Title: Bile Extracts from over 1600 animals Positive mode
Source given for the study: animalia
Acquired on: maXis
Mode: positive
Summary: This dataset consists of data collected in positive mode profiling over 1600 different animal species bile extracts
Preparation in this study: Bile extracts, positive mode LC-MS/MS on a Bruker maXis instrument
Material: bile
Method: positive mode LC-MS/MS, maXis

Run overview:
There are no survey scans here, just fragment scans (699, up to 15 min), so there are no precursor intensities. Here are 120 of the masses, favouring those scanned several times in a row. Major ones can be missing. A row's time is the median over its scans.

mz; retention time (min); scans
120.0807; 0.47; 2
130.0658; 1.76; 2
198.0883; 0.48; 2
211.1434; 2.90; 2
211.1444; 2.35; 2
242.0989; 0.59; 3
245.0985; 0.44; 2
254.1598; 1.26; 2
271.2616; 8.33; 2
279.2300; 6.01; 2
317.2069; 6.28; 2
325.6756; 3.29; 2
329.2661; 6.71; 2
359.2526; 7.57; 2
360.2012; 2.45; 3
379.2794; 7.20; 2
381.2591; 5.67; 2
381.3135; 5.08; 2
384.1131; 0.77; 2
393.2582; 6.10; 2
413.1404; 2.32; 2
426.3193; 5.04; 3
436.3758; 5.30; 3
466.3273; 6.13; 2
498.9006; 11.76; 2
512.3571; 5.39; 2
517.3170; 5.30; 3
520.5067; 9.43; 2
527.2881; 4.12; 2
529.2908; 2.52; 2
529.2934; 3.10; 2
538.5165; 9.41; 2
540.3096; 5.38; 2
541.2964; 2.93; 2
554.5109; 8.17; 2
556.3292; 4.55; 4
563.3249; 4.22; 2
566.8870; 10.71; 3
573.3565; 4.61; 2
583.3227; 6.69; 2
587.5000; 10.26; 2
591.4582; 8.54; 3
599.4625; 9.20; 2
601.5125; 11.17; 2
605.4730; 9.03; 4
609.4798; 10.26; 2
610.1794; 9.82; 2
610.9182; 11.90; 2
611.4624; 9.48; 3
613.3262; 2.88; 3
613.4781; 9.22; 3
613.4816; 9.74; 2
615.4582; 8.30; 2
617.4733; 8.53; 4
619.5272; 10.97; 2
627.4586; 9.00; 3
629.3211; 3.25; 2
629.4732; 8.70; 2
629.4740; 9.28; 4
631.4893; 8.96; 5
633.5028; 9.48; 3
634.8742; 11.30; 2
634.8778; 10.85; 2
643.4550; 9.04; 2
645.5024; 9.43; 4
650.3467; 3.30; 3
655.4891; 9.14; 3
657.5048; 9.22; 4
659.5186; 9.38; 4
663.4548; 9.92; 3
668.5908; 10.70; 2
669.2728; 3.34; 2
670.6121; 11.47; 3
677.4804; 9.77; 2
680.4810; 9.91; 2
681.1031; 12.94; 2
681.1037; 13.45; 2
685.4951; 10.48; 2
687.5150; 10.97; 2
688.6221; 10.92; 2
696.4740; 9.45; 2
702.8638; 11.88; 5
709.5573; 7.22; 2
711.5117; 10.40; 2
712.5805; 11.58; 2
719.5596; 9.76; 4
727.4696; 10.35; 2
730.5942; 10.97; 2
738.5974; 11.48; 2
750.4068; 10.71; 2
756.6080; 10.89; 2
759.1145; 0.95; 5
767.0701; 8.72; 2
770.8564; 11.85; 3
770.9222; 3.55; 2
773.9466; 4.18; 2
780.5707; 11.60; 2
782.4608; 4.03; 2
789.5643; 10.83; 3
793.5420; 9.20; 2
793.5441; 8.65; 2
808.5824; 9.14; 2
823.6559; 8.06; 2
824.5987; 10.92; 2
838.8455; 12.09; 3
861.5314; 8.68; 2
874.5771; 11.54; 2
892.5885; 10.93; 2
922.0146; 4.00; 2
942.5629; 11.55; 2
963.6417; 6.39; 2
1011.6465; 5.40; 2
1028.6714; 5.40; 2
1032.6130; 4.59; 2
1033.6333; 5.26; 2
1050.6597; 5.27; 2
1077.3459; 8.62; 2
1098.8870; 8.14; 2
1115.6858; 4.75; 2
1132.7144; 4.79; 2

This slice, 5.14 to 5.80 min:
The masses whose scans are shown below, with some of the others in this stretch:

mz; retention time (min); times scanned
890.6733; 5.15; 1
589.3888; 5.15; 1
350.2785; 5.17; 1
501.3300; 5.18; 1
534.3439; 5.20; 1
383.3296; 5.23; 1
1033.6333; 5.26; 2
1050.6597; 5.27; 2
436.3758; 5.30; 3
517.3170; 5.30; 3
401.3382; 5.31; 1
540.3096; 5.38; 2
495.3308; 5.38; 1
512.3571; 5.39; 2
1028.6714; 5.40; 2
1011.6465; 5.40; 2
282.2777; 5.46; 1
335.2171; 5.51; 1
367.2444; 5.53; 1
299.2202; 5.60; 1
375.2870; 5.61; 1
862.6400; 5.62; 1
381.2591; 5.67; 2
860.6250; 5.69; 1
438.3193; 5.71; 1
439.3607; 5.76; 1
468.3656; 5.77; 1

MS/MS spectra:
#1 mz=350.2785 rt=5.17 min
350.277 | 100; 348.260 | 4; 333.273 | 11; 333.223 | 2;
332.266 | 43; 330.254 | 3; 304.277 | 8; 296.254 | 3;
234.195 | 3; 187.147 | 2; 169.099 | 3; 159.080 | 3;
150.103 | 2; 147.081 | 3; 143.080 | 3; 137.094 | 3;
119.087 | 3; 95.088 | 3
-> C20H36N3O2+; most likely C20H35N3O2 as [M+H]+. No structure assigned. This scan alone may not settle the call.
Peak formulas, by exact mass: 119.087: C9H11+ | 143.080: C6H11N2O2+ | 147.081: C10H11O+ | 150.103: C8H12N3+ | 159.080: C11H11O+ | 169.099: C13H13+ | 187.147: C14H19+ | 234.195: C14H24N3+ | 304.277: C19H34N3+ (CH2O2 lost) | 332.266: C20H34N3O+ (H2O lost) | 350.277: precursor

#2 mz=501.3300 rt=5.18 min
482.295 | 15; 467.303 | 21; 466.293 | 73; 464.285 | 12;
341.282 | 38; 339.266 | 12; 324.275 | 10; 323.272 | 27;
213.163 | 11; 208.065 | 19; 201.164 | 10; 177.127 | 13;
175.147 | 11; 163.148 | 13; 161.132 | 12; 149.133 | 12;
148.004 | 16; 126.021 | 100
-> Taurolithocholic acid, CC(CCC(=O)NCCS(=O)(=O)O)C1CCC2C3CCC4CC(O)CCC4(C)C3CCC12C or a close isomer (C26H45NO5S, [M+NH4]+). Likely class: Steroids and steroid derivatives.
Structure candidates for C26H45NO5S [M+NH4]+, most likely first: 41% Taurolithocholic acid, CC(CCC(=O)NCCS(=O)(=O)O)C1CCC2C3CCC4CC(O)CCC4(C)C3CCC12C | 3% CC(CCC(=O)NCCS(=O)(=O)O)C1CCC2C3CCC4CC(O)CCC4(C)C3CC(C)C12 | 56% none of these
Peak formulas, by exact mass: 126.021: C2H8NO3S+ | 149.133: C11H17+ | 161.132: C12H17+ | 163.148: C12H19+ | 175.147: C13H19+ | 177.127: C12H17O+ | 201.164: C15H21+ | 208.065: C7H14NO4S+ | 213.163: C16H21+ | 466.293: C26H44NO4S+ (H2O + NH3 lost)

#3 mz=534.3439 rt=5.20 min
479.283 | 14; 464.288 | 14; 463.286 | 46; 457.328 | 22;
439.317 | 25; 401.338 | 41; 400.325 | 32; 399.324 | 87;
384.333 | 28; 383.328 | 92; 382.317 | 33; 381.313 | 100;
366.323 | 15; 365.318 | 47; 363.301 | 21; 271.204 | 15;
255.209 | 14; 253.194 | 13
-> The ion is C27H52NO7S+. This scan alone may not settle the call.

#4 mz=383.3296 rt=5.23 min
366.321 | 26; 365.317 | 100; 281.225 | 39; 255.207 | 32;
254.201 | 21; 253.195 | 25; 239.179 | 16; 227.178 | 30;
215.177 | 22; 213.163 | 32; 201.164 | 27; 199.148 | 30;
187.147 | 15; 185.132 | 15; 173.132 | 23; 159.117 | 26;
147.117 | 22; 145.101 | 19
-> The ion is C27H43O+. Likely class: Steroids and steroid derivatives.
Peak formulas, by exact mass: 145.101: C11H13+ | 147.117: C11H15+ | 159.117: C12H15+ | 173.132: C13H17+ | 185.132: C14H17+ | 187.147: C14H19+ | 199.148: C15H19+ | 201.164: C15H21+ | 213.163: C16H21+ | 215.177: C16H23+ | 227.178: C17H23+ | 239.179: C18H23+ | 253.195: C19H25+ | 281.225: C21H29+ | 365.317: C27H41+ (H2O lost)

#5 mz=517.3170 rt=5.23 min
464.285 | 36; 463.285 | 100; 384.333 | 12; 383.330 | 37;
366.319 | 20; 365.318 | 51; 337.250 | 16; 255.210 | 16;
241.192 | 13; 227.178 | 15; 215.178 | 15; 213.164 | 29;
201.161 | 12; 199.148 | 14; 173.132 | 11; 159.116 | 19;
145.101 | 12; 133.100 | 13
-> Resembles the [M+H]+ spectrum of 5beta-Cholestane-3alpha,7alpha,12alpha,26-tetrol (CC(CO)CCCC(C)C1CCC2C3C(O)CC4CC(O)CCC4(C)C3CC(O)C12C, m/z 437.3625); the precursor differs by +O3S. Likely C27H48O7S, observed as [M+H]+. The scaffold is a hypothesis.
Peak formulas, by exact mass: 133.100: C10H13+ | 145.101: C11H13+ | 159.116: C12H15+ | 173.132: C13H17+ | 199.148: C15H19+ | 201.161: C15H21+ | 213.164: C16H21+ | 215.178: C16H23+ | 227.178: C17H23+ | 241.192: C18H25+ | 255.210: C19H27+ | 383.330: C24H47OS+ | 463.285: C27H43O4S+ (3 H2O lost)

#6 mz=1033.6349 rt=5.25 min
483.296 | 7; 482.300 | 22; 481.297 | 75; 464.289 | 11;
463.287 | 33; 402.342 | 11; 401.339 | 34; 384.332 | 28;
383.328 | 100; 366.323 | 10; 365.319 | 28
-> Appears at about the same time as scan 5, and together they fit one molecule, C27H48O7S, as [M+H]+ there and [2M+H]+ here. The ion is then C54H97O14S2+.
Peak formulas, by exact mass: 365.319: C27H41+ | 383.328: C27H43O+ | 401.339: C27H45O2+

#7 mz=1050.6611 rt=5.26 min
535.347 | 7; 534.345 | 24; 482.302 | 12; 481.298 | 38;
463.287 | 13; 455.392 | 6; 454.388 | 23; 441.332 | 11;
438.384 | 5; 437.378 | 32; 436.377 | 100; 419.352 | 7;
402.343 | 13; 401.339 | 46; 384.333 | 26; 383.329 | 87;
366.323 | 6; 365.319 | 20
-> Elutes with scan 5, and together they fit one molecule, C27H48O7S, as [M+H]+ there and [2M+NH4]+ here. That would make the ion C54H100NO14S2+.
Peak formulas, by exact mass: 365.319: C27H41+ | 383.329: C27H43O+ | 401.339: C27H45O2+ | 436.377: C27H50NO3+ | 441.332: C29H45O3+ | 454.388: C27H52NO4+

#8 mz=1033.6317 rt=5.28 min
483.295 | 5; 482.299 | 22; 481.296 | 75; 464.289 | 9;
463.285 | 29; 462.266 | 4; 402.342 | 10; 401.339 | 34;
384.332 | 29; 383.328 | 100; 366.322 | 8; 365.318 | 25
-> Appears at about the same time as scan 5, and the two masses fit one molecule, C27H48O7S, as [M+H]+ there and [2M+H]+ here. The ion is then C54H97O14S2+.
Peak formulas, by exact mass: 365.318: C27H41+ | 383.328: C27H43O+ | 401.339: C27H45O2+

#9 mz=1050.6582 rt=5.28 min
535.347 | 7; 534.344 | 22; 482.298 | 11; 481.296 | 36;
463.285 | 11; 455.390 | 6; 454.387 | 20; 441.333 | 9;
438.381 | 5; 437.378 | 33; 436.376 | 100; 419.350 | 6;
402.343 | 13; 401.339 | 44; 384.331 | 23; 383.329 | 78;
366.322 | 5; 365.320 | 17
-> Appears at about the same time as scan 5, and together they fit one molecule, C27H48O7S, as [M+H]+ there and [2M+NH4]+ here. That would make the ion C54H100NO14S2+.
Peak formulas, by exact mass: 383.329: C27H43O+ | 401.339: C27H45O2+ | 419.350: C27H47O3+ | 436.376: C27H50NO3+ | 441.333: C29H45O3+ | 454.387: C27H52NO4+

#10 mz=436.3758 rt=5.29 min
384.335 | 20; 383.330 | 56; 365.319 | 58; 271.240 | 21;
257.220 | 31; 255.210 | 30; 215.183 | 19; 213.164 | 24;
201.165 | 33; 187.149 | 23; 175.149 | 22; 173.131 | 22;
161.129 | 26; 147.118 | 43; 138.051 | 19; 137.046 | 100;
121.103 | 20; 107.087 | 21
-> The ion is C27H50NO3+. Likely class: Steroids and steroid derivatives.
Peak formulas, by exact mass: 147.118: C11H15+ | 173.131: C13H17+ | 175.149: C13H19+ | 187.149: C14H19+ | 201.165: C15H21+ | 213.164: C16H21+ | 365.319: C27H41+ | 383.330: C27H43O+ (2 H2O + NH3 lost)

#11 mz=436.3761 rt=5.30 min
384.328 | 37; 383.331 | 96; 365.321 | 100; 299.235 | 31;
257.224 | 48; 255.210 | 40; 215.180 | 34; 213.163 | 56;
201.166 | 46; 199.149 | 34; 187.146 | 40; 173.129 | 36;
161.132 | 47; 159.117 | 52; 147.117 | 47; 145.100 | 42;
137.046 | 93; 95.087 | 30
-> The ion is C27H50NO3+. Likely class: Steroids and steroid derivatives.
Peak formulas, by exact mass: 145.100: C11H13+ | 147.117: C11H15+ | 159.117: C12H15+ | 161.132: C12H17+ | 187.146: C14H19+ | 199.149: C15H19+ | 213.163: C16H21+ | 215.180: C16H23+ | 365.321: C27H41+ | 383.331: C27H43O+ (2 H2O + NH3 lost) | 384.328: C26H42NO+

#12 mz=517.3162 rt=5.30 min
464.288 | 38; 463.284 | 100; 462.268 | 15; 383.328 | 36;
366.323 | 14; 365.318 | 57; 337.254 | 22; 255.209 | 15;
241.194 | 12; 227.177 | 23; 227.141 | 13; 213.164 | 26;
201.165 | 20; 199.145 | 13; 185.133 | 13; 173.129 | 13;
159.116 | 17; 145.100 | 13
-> C27H49O7S+; most likely C27H48O7S as [M+H]+. No structure assigned. Likely class: Steroids and steroid derivatives.
Structure candidates for C27H48O7S [M+H]+, most likely first: 13% CC(CCCC(C)C1CCC2C3C(O)CC4CC(O)CCC4(C)C3CC(O)C12C)COS(=O)(=O)O (in silico) | 87% none of these
Peak formulas, by exact mass: 145.100: C11H13+ | 159.116: C12H15+ | 185.133: C14H17+ | 213.164: C16H21+ | 227.141: C16H19O+ | 227.177: C17H23+ | 241.194: C18H25+ | 255.209: C19H27+ | 337.254: C21H37OS+ | 463.284: C27H43O4S+ (3 H2O lost)

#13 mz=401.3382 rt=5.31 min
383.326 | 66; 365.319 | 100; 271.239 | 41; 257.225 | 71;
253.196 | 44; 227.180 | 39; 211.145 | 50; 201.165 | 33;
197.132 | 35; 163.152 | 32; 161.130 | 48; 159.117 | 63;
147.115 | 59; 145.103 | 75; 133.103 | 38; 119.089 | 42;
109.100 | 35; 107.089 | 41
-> The ion is C27H45O2+. Likely class: Steroids and steroid derivatives.
Peak formulas, by exact mass: 109.100: C8H13+ | 145.103: C11H13+ | 147.115: C11H15+ | 159.117: C12H15+ | 197.132: C15H17+ | 201.165: C15H21+ | 227.180: C17H23+ | 257.225: C19H29+ | 271.239: C20H31+ | 365.319: C27H41+ (2 H2O lost)

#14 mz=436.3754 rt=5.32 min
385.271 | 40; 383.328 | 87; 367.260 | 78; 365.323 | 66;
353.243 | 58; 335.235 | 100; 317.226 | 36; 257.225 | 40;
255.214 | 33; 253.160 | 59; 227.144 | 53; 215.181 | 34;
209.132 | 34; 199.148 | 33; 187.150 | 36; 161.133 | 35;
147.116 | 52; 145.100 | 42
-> The ion is C27H50NO3+. Some main peaks are unassigned, so the spectrum may be mixed.

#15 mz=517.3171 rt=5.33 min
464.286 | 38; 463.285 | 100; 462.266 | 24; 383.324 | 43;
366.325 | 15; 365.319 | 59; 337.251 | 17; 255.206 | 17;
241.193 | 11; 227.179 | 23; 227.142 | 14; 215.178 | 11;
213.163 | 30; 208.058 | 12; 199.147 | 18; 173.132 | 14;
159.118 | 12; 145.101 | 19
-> C27H49O7S+; most likely C27H48O7S as [M+H]+. No structure assigned. Likely class: Steroids and steroid derivatives.
Structure candidates for C27H48O7S [M+H]+, most likely first: 13% CC(CCCC(C)C1CCC2C3C(O)CC4CC(O)CCC4(C)C3CC(O)C12C)COS(=O)(=O)O (in silico) | 87% none of these
Peak formulas, by exact mass: 145.101: C11H13+ | 159.118: C12H15+ | 173.132: C13H17+ | 199.147: C15H19+ | 213.163: C16H21+ | 215.178: C16H23+ | 227.142: C16H19O+ | 227.179: C17H23+ | 241.193: C18H25+ | 337.251: C24H33O+ | 463.285: C27H43O4S+ (3 H2O lost)

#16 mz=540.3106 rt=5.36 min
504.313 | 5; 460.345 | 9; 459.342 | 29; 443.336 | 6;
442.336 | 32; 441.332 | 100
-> Best ion formula, uncertain: C28H47NO7P+. This scan alone may not settle the call. Some main peaks are unassigned, so the spectrum may be mixed.

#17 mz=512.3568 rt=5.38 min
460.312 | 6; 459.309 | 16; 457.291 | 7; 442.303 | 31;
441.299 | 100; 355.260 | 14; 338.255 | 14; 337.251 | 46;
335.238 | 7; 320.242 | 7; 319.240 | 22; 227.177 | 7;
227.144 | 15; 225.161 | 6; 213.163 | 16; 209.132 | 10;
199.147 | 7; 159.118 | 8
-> Tentatively CCOC(=O)COC(=O)CCC(C)C1CCC2C3C(O)CC4CC(O)CCC4(C)C3CC(O)C12C or a related isomer (C28H46O7, [M+NH4]+). Likely class: Steroids and steroid derivatives.
Structure candidates for C28H46O7 [M+NH4]+, most likely first: 32% CCOC(=O)COC(=O)CCC(C)C1CCC2C3C(O)CC4CC(O)CCC4(C)C3CC(O)C12C | 4% CC(CCCOC(=O)CCC(=O)O)C1CCC2C3C(O)CC4CC(O)CCC4(C)C3CC(O)C12C | 64% none of these
Peak formulas, by exact mass: 159.118: C12H15+ | 199.147: C15H19+ | 209.132: C16H17+ | 213.163: C16H21+ | 227.144: C16H19O+ | 227.177: C17H23+ | 441.299: C28H41O4+ | 459.309: C28H43O5+ (2 H2O + NH3 lost)

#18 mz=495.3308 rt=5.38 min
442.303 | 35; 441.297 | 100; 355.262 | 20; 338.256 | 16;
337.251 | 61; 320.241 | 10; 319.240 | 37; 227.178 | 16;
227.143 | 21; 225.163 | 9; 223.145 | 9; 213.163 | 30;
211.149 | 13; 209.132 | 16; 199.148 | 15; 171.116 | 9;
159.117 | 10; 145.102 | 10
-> Comes out with scan 17, and together they fit one molecule, C28H46O7, as [M+NH4]+ there and [M+H]+ here. So this ion is probably C28H47O7+.
Peak formulas, by exact mass: 145.102: C11H13+ | 159.117: C12H15+ | 171.116: C13H15+ | 199.148: C15H19+ | 209.132: C16H17+ | 211.149: C16H19+ | 213.163: C16H21+ | 225.163: C17H21+ | 227.143: C16H19O+ | 227.178: C17H23+ | 441.297: C28H41O4+ (3 H2O lost)

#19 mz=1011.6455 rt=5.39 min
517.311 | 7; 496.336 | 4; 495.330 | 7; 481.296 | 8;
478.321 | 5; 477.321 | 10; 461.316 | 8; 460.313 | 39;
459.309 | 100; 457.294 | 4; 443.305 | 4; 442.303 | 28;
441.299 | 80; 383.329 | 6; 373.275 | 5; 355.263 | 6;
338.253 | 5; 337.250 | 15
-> C56H92NaO14+; most likely C28H46O7 as [2M+Na]+. No structure assigned. Another ion of the same compound would help confirm this.
Peak formulas, by exact mass: 373.275: C24H37O3+

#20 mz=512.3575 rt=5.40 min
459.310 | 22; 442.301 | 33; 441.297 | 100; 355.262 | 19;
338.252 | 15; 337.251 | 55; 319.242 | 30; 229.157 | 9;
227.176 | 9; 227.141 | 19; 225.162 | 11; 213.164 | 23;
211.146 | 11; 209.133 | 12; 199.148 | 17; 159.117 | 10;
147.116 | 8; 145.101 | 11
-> Tentatively CCOC(=O)COC(=O)CCC(C)C1CCC2C3C(O)CC4CC(O)CCC4(C)C3CC(O)C12C or a related isomer (C28H46O7, [M+NH4]+). Likely class: Steroids and steroid derivatives.
Structure candidates for C28H46O7 [M+NH4]+, most likely first: 32% CCOC(=O)COC(=O)CCC(C)C1CCC2C3C(O)CC4CC(O)CCC4(C)C3CC(O)C12C | 4% CC(CCCOC(=O)CCC(=O)O)C1CCC2C3C(O)CC4CC(O)CCC4(C)C3CC(O)C12C | 64% none of these
Peak formulas, by exact mass: 145.101: C11H13+ | 147.116: C11H15+ | 159.117: C12H15+ | 199.148: C15H19+ | 209.133: C16H17+ | 211.146: C16H19+ | 213.164: C16H21+ | 225.162: C17H21+ | 227.141: C16H19O+ | 229.157: C16H21O+ | 441.297: C28H41O4+ | 459.310: C28H43O5+ (2 H2O + NH3 lost)

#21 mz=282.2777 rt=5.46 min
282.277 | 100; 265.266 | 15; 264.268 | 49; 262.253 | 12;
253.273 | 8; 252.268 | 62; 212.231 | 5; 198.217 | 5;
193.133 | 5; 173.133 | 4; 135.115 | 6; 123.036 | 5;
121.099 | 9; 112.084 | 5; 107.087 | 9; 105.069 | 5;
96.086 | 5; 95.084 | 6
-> The ion is C18H36NO+. This scan alone may not settle the call.
Peak formulas, by exact mass: 95.084: C7H11+ | 105.069: C8H9+ | 107.087: C8H11+ | 135.115: C10H15+ | 252.268: C17H34N+ (CH2O lost) | 264.268: C18H34N+ (H2O lost) | 282.277: precursor

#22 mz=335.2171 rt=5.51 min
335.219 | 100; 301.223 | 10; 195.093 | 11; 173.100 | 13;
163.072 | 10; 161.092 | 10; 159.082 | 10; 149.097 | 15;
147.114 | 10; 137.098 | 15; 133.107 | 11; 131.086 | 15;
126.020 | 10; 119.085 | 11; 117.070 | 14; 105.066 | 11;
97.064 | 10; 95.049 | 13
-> Best ion formula, uncertain: C20H31O4+. This scan alone may not settle the call.

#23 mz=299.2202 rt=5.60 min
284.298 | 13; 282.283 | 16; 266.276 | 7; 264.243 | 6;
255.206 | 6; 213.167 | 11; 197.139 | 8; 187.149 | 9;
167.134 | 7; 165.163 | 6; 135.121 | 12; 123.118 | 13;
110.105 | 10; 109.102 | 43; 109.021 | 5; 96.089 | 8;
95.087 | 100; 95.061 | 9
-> Small ions: 109.102 C8H13+, 95.061 C5H7N2+. Formula: undetermined. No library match.

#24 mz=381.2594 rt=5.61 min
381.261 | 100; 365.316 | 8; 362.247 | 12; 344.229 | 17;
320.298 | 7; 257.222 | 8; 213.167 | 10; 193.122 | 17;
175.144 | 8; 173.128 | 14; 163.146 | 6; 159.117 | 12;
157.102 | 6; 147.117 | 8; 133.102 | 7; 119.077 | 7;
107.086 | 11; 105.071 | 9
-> C20H38NaO5+; most likely C20H38O5 as [M+Na]+. No structure assigned. Another ion of the same compound would help confirm this.
Peak formulas, by exact mass: 105.071: C8H9+ | 107.086: C8H11+ | 133.102: C10H13+ | 147.117: C11H15+ | 157.102: C12H13+ | 159.117: C12H15+ | 193.122: C12H17O2+ | 381.261: precursor

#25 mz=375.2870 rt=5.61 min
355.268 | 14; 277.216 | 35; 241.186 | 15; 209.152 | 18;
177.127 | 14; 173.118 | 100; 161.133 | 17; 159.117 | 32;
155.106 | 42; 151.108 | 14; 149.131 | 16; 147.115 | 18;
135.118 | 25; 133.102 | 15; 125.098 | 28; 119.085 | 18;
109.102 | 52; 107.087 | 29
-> Best ion formula, uncertain: C24H39O3+.
Peak formulas, by exact mass: 107.087: C8H11+ | 109.102: C8H13+ | 119.085: C9H11+ | 125.098: C8H13O+ | 133.102: C10H13+ | 135.118: C10H15+ | 149.131: C11H17+ | 155.106: C9H15O2+ | 159.117: C12H15+ | 161.133: C12H17+ | 173.118: C9H17O3+ | 177.127: C12H17O+ | 209.152: C13H21O2+ | 277.216: C18H29O2+ (C6H10O lost)

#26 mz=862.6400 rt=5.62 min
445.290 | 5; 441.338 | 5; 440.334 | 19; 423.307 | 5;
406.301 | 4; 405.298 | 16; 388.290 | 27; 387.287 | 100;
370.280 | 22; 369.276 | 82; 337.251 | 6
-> Best ion formula, uncertain: C50H88NO10+. Another ion of the same compound would help confirm this.
Peak formulas, by exact mass: 337.251: C24H33O+ | 369.276: C25H37O2+ | 387.287: C25H39O3+ | 405.298: C25H41O4+

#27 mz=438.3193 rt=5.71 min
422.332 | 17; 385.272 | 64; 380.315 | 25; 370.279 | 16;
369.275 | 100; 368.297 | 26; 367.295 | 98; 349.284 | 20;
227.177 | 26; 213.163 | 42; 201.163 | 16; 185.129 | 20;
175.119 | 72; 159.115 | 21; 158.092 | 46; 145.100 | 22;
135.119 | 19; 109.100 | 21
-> Best ion formula, uncertain: C25H44NO5+.
Peak formulas, by exact mass: 109.100: C8H13+ | 145.100: C11H13+ | 201.163: C15H21+ | 213.163: C16H21+ | 227.177: C17H23+ | 380.315: C23H42NO3+ (C2H2O2 lost) | 385.272: C25H37O3+ (2 H2O + NH3 lost)

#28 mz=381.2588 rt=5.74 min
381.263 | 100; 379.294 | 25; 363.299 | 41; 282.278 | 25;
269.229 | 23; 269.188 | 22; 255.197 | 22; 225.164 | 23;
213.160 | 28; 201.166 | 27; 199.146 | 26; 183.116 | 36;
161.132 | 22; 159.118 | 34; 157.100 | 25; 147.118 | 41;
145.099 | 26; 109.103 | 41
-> C20H38NaO5+; most likely C20H38O5 as [M+Na]+. No structure assigned. Another ion of the same compound would help confirm this.
Peak formulas, by exact mass: 109.103: C8H13+ | 147.118: C11H15+ | 159.118: C12H15+ | 161.132: C12H17+ | 225.164: C17H21+ | 255.197: C15H27O3+ | 381.263: precursor

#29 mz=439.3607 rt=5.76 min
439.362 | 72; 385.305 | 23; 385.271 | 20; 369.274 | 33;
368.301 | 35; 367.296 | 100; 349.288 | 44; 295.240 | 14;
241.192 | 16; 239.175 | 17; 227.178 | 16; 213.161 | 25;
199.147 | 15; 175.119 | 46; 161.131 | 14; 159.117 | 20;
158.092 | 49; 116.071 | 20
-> A weak lead: FA 18:1 amide of arginine, C24H46N4O3, [M+H]+.
Peak formulas, by exact mass: 116.071: C5H10NO2+ | 158.092: C6H12N3O2+ | 159.117: C12H15+ | 161.131: C12H17+ | 175.119: C6H15N4O2+ | 199.147: C15H19+ | 227.178: C17H23+ | 239.175: C13H23N2O2+ | 349.288: C21H37N2O2+ (C3H10N2O lost) | 367.296: C21H39N2O3+ (C3H8N2 lost) | 439.362: precursor

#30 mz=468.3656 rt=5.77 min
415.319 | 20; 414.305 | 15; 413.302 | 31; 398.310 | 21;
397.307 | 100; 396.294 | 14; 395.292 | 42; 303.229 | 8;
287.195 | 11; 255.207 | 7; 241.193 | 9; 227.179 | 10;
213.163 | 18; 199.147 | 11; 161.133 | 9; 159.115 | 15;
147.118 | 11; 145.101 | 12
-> [M+NH4]+ of C27H46O5; probably trihydroxycholestanoic acid, CC(CCCC(C)C1CCC2C3C(O)CC4CC(O)CCC4(C)C3CC(O)C12C)C(=O)O or a near isomer. Likely class: Steroids and steroid derivatives.
Structure candidates for C27H46O5 [M+NH4]+, most likely first: 25% trihydroxycholestanoic acid, CC(CCCC(C)C1CCC2C3C(O)CC4CC(O)CCC4(C)C3CC(O)C12C)C(=O)O | 10% CCCC1C(O)C2C(CC(O)C3(C)C(C(C)CCC(=O)O)CCC23)C2(C)CCC(O)CC12 | 7% 1beta,3alpha,7alpha-trihydroxy-5beta-cholestan-26-oic acid, CC(CCCC(C)C1CCC2C3C(O)CC4CC(O)CC(O)C4(C)C3CCC12C)C(=O)O | 5% CC(CCCC(C)C1CC(O)C2C3C(O)CC4CC(O)CCC4(C)C3CCC12C)C(=O)O | 5% CCC1C(O)C2C(CC(O)C3(C)C(C(C)CC(C)C(=O)O)CCC23)C2(C)CCC(O)CC12 | 48% none of these
Peak formulas, by exact mass: 145.101: C11H13+ | 147.118: C11H15+ | 161.133: C12H17+ | 199.147: C15H19+ | 213.163: C16H21+ | 227.179: C17H23+ | 241.193: C18H25+ | 397.307: C27H41O2+ | 415.319: C27H43O3+ (2 H2O + NH3 lost)

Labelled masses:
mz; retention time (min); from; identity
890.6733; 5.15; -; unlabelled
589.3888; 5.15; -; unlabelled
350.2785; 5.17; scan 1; probably C20H35N3O2 [M+H]+
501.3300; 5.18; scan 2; Taurolithocholic acid or an isomer, C26H45NO5S [M+NH4]+
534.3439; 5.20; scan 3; probably C27H52NO7S+
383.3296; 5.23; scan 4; C27H43O+
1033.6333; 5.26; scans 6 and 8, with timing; probably [2M+H]+ of the molecule that gives 517.3170 (C27H48O7S)
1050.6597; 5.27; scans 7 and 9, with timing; probably [2M+NH4]+ of the molecule that gives 517.3170 (C27H48O7S)
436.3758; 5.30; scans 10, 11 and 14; C27H50NO3+
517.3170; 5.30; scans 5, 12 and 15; probably C27H48O7S [M+H]+
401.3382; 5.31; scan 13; C27H45O2+
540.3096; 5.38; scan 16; tentatively C28H47NO7P+ (the spectrum may be mixed)
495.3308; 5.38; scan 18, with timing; probably [M+H]+ of the molecule that gives 512.3571 (C28H46O7)
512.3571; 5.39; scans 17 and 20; tentatively CCOC(=O)COC(=O)CCC(C)C1CCC2C3C(O)CC4CC(O)CCC4(C)C3CC(O)C12C or an isomer, C28H46O7 [M+NH4]+
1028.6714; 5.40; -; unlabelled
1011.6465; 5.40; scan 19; probably C28H46O7 [2M+Na]+
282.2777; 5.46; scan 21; probably C18H36NO+
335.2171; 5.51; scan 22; tentatively C20H31O4+
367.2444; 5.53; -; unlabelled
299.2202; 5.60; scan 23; unlabelled
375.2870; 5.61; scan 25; tentatively C24H39O3+
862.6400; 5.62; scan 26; tentatively C50H88NO10+
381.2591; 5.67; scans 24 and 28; probably C20H38O5 [M+Na]+
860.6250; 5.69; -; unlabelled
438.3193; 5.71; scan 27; tentatively C25H44NO5+
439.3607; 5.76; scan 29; tentatively FA 18:1 amide of arginine, C24H46N4O3 [M+H]+
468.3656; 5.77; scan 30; likely trihydroxycholestanoic acid or an isomer, C27H46O5 [M+NH4]+

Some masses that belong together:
- At 5.30 min, 3 masses probably come from one molecule, C27H48O7S: 517.3170 [M+H]+, 1033.6333 [2M+H]+ and 1050.6597 [2M+NH4]+.
- At 5.39 min, 2 masses probably come from one molecule, tentatively CCOC(=O)COC(=O)CCC(C)C1CCC2C3C(O)CC4CC(O)CCC4(C)C3CC(O)C12C or an isomer (C28H46O7): 512.3571 [M+NH4]+ and 495.3308 [M+H]+.